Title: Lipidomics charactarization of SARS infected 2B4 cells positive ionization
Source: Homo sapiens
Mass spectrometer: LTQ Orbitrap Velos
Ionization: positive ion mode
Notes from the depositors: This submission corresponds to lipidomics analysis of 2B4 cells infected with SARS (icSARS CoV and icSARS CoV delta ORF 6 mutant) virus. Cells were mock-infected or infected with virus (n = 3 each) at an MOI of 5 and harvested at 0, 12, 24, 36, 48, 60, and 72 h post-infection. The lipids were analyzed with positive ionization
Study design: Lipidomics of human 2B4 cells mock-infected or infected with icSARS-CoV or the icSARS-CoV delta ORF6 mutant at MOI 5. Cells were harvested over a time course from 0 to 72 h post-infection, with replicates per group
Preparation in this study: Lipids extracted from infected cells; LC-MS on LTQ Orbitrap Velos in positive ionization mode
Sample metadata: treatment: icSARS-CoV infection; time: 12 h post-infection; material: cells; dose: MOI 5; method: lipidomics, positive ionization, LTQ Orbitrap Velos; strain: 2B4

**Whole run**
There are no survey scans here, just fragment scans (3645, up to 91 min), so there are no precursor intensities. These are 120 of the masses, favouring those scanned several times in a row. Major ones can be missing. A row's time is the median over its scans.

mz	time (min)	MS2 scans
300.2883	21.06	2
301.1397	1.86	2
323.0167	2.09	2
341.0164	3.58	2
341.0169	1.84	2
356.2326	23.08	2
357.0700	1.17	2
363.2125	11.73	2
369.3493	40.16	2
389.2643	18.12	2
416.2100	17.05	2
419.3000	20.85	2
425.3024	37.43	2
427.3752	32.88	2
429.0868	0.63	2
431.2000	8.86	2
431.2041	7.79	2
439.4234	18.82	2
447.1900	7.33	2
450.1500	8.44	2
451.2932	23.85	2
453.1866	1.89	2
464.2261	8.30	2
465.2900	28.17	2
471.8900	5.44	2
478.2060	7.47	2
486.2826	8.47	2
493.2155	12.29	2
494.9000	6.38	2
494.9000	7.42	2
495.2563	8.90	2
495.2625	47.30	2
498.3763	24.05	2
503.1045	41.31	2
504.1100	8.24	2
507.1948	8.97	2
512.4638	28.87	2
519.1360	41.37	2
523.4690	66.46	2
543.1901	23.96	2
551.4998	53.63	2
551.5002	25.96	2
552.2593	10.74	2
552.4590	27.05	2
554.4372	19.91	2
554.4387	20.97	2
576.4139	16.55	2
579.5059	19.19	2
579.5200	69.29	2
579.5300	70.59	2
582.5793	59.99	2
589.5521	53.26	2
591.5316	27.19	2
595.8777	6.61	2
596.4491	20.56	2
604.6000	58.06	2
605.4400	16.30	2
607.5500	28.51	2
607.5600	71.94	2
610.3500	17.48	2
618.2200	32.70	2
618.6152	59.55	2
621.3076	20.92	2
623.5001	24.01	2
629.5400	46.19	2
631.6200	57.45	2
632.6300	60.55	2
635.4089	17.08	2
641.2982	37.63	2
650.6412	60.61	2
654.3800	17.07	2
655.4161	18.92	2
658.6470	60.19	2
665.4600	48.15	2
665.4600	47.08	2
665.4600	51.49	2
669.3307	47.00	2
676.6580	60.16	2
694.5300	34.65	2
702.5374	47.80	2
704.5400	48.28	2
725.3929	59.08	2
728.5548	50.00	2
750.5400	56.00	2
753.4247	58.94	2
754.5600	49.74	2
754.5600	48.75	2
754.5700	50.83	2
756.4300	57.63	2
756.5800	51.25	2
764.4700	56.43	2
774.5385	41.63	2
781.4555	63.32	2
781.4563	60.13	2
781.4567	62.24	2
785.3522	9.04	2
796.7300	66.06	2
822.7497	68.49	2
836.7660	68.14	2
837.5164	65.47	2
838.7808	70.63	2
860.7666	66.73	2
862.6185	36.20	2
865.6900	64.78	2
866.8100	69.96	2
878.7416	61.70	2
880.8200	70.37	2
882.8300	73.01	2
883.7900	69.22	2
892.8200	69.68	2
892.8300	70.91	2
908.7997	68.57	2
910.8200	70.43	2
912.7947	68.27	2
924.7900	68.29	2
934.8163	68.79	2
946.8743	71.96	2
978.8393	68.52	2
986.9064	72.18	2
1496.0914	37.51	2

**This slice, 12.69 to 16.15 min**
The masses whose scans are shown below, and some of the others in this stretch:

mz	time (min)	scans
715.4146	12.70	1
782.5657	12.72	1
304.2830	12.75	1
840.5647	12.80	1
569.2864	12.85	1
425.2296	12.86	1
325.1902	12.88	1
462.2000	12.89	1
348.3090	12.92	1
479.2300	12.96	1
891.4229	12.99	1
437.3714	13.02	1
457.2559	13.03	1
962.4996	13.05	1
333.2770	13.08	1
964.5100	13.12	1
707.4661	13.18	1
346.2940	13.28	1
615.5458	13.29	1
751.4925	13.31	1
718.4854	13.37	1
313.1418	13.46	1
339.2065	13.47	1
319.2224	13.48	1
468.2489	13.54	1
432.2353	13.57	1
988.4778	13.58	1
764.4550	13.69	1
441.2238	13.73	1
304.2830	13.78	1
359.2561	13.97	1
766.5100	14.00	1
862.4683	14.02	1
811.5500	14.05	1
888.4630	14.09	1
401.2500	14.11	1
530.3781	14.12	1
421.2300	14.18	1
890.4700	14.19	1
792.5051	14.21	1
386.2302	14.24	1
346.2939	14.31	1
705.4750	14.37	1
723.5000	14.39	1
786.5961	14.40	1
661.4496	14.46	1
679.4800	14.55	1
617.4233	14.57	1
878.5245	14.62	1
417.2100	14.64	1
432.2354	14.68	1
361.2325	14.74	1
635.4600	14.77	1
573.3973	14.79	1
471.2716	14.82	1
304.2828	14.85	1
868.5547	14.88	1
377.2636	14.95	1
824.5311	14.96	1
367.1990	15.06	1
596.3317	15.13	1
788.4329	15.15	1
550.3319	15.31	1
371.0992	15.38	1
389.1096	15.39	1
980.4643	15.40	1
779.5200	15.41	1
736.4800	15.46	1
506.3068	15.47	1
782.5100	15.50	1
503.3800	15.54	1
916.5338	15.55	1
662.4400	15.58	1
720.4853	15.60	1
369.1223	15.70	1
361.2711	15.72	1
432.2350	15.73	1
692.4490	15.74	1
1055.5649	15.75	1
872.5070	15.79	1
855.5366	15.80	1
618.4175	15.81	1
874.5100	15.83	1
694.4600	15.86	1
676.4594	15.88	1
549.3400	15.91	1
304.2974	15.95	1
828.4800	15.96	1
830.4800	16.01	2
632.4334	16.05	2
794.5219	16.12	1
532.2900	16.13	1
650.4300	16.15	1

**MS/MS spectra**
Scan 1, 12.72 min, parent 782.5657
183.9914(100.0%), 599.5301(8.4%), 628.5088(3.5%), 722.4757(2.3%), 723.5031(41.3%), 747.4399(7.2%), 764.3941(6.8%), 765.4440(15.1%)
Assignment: The ion is C44H81NO8P+. This scan alone may not settle the call. Confidence 0.92.
Peak assignments: m/z 183.9914 C7H5O4P+•

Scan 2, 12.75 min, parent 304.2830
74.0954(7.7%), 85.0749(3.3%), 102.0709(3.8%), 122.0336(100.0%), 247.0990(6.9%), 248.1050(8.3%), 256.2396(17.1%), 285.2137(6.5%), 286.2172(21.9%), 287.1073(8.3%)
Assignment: The ion is C17H38NO3+. This scan alone may not settle the call. Much of the strong signal is not assigned to this ion.

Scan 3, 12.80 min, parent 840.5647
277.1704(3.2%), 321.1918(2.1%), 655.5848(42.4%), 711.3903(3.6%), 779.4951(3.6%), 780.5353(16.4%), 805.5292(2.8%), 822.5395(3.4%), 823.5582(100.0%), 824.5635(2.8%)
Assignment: Best ion formula, uncertain: C42H82NO15+. This scan alone may not settle the call. Confidence 0.87.
Peak assignments: m/z 655.5848 C40H79O6+

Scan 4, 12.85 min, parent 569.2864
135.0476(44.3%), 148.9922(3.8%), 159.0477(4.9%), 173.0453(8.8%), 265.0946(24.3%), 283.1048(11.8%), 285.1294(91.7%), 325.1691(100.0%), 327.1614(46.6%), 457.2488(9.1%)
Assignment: Best ion formula, uncertain: C36H41O6+. This scan alone may not settle the call. Much of the strong signal is not assigned to this ion.

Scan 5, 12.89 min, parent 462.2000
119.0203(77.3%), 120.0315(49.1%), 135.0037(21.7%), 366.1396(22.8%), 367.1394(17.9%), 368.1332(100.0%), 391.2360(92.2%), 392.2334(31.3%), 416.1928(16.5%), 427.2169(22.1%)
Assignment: Best ion formula, uncertain: C26H28N3O5+.

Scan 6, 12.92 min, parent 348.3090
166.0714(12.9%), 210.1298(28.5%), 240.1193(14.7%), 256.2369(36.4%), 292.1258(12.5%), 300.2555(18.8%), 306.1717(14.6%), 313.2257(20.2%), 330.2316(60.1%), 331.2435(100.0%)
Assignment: The ion is C19H42NO4+. This scan alone may not settle the call. Much of the strong signal is not assigned to this ion.

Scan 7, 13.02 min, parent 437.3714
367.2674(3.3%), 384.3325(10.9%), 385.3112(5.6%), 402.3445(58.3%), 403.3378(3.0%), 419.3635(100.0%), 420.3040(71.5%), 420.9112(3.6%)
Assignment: Best ion formula, uncertain: C26H49N2O3+. This scan alone may not settle the call. Much of the strong signal is not assigned to this ion.

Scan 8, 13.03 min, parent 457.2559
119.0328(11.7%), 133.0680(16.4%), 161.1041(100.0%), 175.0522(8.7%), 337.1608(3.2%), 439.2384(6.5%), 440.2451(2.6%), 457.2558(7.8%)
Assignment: Best ion formula, uncertain: C27H37O6+. This scan alone may not settle the call. Much of the strong signal is not assigned to this ion.

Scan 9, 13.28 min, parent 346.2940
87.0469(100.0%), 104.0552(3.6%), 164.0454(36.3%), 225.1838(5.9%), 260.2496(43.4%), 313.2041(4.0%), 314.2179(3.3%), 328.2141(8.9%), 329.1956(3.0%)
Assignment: Best ion formula, uncertain: C19H40NO4+. This scan alone may not settle the call. Much of the strong signal is not assigned to this ion.

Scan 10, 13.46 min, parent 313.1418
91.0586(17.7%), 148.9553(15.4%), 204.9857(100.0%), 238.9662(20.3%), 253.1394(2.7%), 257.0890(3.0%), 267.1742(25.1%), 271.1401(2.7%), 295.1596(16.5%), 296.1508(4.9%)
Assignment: The ion is C19H21O4+. This scan alone may not settle the call. Much of the strong signal is not assigned to this ion.

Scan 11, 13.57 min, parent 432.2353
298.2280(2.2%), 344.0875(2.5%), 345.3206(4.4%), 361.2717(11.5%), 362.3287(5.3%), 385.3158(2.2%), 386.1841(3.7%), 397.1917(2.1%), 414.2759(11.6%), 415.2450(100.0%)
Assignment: Best ion formula, uncertain: C24H34NO6+. This scan alone may not settle the call. Much of the strong signal is not assigned to this ion.

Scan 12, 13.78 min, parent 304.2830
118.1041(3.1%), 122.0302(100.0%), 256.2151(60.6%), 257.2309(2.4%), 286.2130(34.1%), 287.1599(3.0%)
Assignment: Best ion formula, uncertain: C17H38NO3+. This scan alone may not settle the call. Much of the strong signal is not assigned to this ion.

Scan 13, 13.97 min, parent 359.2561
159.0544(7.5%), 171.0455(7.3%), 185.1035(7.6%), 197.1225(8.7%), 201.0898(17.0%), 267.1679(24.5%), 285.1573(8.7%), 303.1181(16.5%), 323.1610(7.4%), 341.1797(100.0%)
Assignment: Best ion formula, uncertain: C23H35O3+. Much of the strong signal is not assigned to this ion.

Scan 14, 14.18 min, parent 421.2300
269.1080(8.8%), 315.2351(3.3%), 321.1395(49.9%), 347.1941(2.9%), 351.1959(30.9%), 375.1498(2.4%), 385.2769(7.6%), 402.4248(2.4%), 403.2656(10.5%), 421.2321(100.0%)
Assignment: Best ion formula, uncertain: C18H39NaO7P+.

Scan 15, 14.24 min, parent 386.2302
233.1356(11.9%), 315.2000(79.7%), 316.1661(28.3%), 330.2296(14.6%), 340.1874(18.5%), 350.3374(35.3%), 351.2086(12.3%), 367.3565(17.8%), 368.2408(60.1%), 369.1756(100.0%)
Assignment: Best ion formula, uncertain: C23H32NO4+. This scan alone may not settle the call. Much of the strong signal is not assigned to this ion.

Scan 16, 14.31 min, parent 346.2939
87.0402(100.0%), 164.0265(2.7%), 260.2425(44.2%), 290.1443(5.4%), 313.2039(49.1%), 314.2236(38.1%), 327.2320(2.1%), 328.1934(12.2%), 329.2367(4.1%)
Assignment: Best ion formula, uncertain: C19H40NO4+. This scan alone may not settle the call. Much of the strong signal is not assigned to this ion.

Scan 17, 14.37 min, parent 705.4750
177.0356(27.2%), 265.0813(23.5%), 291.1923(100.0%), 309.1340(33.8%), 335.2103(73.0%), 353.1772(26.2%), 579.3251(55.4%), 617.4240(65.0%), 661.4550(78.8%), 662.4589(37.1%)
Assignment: Best ion formula, uncertain: C37H69O12+. This scan alone may not settle the call. Much of the strong signal is not assigned to this ion.

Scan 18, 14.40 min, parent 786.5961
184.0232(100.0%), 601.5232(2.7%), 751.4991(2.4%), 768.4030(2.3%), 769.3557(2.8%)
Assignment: The ion is C44H85NO8P+. Confidence 0.96.
Peak assignments: m/z 184.0232 C7H6NO5+

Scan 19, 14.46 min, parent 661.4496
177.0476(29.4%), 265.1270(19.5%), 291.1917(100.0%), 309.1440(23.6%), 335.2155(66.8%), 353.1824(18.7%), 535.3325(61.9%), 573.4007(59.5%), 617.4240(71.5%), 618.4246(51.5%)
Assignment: Best ion formula, uncertain: C35H65O11+. This scan alone may not settle the call. Much of the strong signal is not assigned to this ion.

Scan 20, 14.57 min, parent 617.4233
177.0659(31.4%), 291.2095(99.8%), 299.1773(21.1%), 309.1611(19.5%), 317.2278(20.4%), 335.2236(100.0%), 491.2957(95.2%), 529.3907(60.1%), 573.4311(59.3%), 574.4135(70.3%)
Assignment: The ion is C33H61O10+. This scan alone may not settle the call.

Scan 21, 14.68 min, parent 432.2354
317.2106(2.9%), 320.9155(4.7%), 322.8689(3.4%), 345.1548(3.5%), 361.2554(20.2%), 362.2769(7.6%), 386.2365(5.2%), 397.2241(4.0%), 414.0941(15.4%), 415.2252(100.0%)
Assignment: Best ion formula, uncertain: C24H34NO6+. This scan alone may not settle the call. Much of the strong signal is not assigned to this ion.

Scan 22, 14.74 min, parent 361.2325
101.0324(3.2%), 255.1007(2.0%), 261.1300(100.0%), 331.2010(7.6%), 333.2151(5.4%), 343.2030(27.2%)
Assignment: The ion is C20H34NaO4+. Another ion of the same compound would help confirm this. Much of the strong signal is not assigned to this ion.

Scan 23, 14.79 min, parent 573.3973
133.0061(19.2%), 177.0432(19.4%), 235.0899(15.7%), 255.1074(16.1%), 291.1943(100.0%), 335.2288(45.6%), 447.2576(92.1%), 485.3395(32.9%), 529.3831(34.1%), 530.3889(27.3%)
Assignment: Best ion formula, uncertain: C31H57O9+. This scan alone may not settle the call.

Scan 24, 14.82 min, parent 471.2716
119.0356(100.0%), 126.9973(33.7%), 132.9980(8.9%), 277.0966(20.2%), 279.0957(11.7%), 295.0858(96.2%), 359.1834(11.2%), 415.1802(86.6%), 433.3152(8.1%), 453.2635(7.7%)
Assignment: Best ion formula, uncertain: C28H39O6+. This scan alone may not settle the call. Much of the strong signal is not assigned to this ion.

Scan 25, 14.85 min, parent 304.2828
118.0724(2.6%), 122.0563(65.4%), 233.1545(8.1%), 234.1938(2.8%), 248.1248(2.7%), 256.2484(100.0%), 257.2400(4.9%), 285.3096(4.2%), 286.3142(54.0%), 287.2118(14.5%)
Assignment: Best ion formula, uncertain: C17H38NO3+. This scan alone may not settle the call. Much of the strong signal is not assigned to this ion.

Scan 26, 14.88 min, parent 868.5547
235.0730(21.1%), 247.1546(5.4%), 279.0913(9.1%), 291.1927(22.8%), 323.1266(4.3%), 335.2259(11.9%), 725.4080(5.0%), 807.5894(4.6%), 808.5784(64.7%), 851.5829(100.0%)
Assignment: Best ion formula, uncertain: C43H82NO16+. This scan alone may not settle the call.

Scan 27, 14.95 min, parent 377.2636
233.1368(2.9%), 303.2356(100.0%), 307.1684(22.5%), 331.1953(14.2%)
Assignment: Best ion formula, uncertain: C21H38NaO4+. This scan alone may not settle the call. Much of the strong signal is not assigned to this ion.

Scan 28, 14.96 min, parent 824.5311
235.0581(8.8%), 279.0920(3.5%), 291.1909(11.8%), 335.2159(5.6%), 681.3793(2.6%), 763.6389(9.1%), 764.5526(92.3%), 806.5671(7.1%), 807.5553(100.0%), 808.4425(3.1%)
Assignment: The ion is C41H78NO15+. This scan alone may not settle the call. Much of the strong signal is not assigned to this ion.

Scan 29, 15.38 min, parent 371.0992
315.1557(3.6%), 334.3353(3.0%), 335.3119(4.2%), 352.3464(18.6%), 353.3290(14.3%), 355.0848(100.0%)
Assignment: Reads as siloxane background ion. This scan alone may not settle the call. Confidence 0.93.

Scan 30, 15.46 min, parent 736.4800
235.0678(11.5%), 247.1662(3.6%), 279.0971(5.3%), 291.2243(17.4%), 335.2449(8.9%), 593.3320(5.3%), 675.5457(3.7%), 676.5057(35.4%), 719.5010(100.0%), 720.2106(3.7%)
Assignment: Best ion formula, uncertain: C37H70NO13+. This scan alone may not settle the call. Much of the strong signal is not assigned to this ion.

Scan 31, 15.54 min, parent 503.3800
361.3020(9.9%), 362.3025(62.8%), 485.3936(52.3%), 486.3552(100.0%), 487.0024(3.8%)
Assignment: Best ion formula, uncertain: C30H51N2O4+. This scan alone may not settle the call. Confidence 0.60.
Peak assignments: m/z 362.3025 C23H40NO2+; m/z 486.3552 C30H48NO4+

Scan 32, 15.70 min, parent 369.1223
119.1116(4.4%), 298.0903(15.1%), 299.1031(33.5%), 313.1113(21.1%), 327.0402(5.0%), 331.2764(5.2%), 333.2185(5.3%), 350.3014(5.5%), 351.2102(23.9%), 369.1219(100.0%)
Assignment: The ion is C21H22O4P+. This scan alone may not settle the call.

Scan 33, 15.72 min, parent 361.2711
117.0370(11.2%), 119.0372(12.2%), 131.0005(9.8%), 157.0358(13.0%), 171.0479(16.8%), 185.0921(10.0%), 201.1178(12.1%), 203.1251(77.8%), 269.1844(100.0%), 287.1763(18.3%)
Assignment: Best ion formula, uncertain: C23H37O3+. This scan alone may not settle the call. Much of the strong signal is not assigned to this ion.

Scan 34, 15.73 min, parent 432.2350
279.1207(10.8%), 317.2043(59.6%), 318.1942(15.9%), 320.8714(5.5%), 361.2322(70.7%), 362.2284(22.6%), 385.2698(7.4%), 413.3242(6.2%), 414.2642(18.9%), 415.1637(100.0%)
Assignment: Best ion formula, uncertain: C24H34NO6+. This scan alone may not settle the call. Much of the strong signal is not assigned to this ion.

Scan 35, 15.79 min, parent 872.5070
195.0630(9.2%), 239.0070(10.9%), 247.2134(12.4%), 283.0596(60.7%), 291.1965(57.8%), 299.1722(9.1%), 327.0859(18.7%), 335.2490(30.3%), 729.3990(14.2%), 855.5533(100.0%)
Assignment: Best ion formula, uncertain: C48H74NO13+. This scan alone may not settle the call.

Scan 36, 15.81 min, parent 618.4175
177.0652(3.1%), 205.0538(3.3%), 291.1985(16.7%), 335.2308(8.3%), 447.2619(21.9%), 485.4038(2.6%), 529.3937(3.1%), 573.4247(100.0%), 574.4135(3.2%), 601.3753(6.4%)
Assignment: Best ion formula, uncertain: C32H60NO10+. This scan alone may not settle the call.

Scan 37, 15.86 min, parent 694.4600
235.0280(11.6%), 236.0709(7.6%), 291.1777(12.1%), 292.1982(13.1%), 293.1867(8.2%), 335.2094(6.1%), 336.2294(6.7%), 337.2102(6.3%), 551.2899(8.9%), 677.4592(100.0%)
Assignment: Candidate ion formulas, none certain: C37H64N3O9+, score 0.18. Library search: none.

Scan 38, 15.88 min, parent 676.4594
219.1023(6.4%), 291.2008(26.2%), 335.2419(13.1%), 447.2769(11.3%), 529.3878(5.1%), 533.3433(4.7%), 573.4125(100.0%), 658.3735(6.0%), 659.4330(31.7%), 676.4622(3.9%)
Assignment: The ion is C35H66NO11+. This scan alone may not settle the call.

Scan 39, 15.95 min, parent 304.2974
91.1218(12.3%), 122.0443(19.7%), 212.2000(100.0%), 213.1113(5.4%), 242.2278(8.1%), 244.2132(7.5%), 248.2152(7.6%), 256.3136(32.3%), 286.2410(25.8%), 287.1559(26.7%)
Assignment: Best ion formula, uncertain: C21H38N+. This scan alone may not settle the call.

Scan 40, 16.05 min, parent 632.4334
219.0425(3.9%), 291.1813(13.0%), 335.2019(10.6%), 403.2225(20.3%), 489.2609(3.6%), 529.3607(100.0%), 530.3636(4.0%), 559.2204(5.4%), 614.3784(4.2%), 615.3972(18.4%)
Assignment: Best ion formula, uncertain: C33H62NO10+. This scan alone may not settle the call. Confidence 0.85.
Peak assignments: m/z 291.1813 C17H25NO3+•; m/z 529.3607 C28H51NO8+•

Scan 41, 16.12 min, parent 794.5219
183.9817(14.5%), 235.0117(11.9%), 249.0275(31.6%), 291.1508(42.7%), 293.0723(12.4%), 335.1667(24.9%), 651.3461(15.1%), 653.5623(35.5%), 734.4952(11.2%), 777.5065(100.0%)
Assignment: The ion is C40H76NO14+. This scan alone may not settle the call.

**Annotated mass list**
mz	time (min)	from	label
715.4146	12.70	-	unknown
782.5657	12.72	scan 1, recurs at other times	probably C44H81NO8P+ (perhaps background, or a peak's tail)
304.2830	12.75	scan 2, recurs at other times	probably C17H38NO3+ (the spectrum may be mixed) (perhaps background, or a peak's tail)
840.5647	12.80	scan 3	tentatively C42H82NO15+
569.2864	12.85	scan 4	tentatively C36H41O6+ (the spectrum may be mixed)
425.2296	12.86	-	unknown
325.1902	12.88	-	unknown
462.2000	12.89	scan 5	tentatively C26H28N3O5+
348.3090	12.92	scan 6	probably C19H42NO4+ (the spectrum may be mixed)
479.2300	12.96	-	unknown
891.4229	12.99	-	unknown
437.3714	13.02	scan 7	tentatively C26H49N2O3+ (the spectrum may be mixed)
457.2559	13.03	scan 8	tentatively C27H37O6+ (the spectrum may be mixed)
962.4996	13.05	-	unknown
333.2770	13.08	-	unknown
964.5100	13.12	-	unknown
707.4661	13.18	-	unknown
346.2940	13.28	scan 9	tentatively C19H40NO4+ (the spectrum may be mixed)
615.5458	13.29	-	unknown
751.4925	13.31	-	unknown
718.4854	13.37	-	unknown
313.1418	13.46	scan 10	probably C19H21O4+ (the spectrum may be mixed)
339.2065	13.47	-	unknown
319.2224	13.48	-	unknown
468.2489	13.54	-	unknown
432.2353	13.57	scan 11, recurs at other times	tentatively C24H34NO6+ (the spectrum may be mixed) (perhaps background, or a peak's tail)
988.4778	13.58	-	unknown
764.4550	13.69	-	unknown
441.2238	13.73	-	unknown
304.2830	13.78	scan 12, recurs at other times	tentatively C17H38NO3+ (the spectrum may be mixed) (perhaps background, or a peak's tail)
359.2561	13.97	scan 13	tentatively C23H35O3+ (the spectrum may be mixed)
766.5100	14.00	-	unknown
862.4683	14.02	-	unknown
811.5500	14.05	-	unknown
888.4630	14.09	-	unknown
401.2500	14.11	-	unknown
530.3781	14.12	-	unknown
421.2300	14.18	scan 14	tentatively C18H39NaO7P+
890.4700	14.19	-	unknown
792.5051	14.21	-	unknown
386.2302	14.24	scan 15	tentatively C23H32NO4+ (the spectrum may be mixed)
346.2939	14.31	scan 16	tentatively C19H40NO4+ (the spectrum may be mixed)
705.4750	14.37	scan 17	tentatively C37H69O12+ (the spectrum may be mixed)
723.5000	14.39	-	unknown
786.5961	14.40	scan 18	C44H85NO8P+
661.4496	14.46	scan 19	tentatively C35H65O11+ (the spectrum may be mixed)
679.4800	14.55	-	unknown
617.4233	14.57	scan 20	probably C33H61O10+
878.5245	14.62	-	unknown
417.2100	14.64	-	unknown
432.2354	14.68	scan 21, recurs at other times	tentatively C24H34NO6+ (the spectrum may be mixed) (perhaps background, or a peak's tail)
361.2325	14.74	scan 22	probably C20H34NaO4+ (the spectrum may be mixed)
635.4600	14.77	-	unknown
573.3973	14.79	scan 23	tentatively C31H57O9+
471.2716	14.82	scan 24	tentatively C28H39O6+ (the spectrum may be mixed)
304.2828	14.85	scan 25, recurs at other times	tentatively C17H38NO3+ (the spectrum may be mixed) (perhaps background, or a peak's tail)
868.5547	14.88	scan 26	tentatively C43H82NO16+
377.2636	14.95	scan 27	tentatively C21H38NaO4+ (the spectrum may be mixed)
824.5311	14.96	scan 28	probably C41H78NO15+ (the spectrum may be mixed)
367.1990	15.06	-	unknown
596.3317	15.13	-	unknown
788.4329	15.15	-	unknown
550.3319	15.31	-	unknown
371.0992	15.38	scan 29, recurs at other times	probably a siloxane background ion (perhaps background, or a peak's tail)
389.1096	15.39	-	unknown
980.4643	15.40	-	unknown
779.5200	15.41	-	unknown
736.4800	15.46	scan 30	tentatively C37H70NO13+ (the spectrum may be mixed)
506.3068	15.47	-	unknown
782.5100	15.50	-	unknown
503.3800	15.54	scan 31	tentatively C30H51N2O4+
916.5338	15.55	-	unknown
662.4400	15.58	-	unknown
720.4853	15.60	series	likely a PEG-type polymer or detergent, one of a series with steps of C2H4O
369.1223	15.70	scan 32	probably C21H22O4P+
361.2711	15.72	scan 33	tentatively C23H37O3+ (the spectrum may be mixed)
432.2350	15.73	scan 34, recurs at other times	tentatively C24H34NO6+ (the spectrum may be mixed) (perhaps background, or a peak's tail)
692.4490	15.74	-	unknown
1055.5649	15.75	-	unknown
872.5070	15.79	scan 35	tentatively C48H74NO13+
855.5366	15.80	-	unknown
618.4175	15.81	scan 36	tentatively C32H60NO10+
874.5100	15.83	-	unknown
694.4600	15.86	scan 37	unknown
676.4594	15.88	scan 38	probably C35H66NO11+, in a PEG-type series, so probably a contaminant
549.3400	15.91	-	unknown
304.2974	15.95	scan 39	tentatively C21H38N+
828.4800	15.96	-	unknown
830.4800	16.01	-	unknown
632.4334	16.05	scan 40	tentatively C33H62NO10+, in a PEG-type series, so probably a contaminant
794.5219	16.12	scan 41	probably C40H76NO14+
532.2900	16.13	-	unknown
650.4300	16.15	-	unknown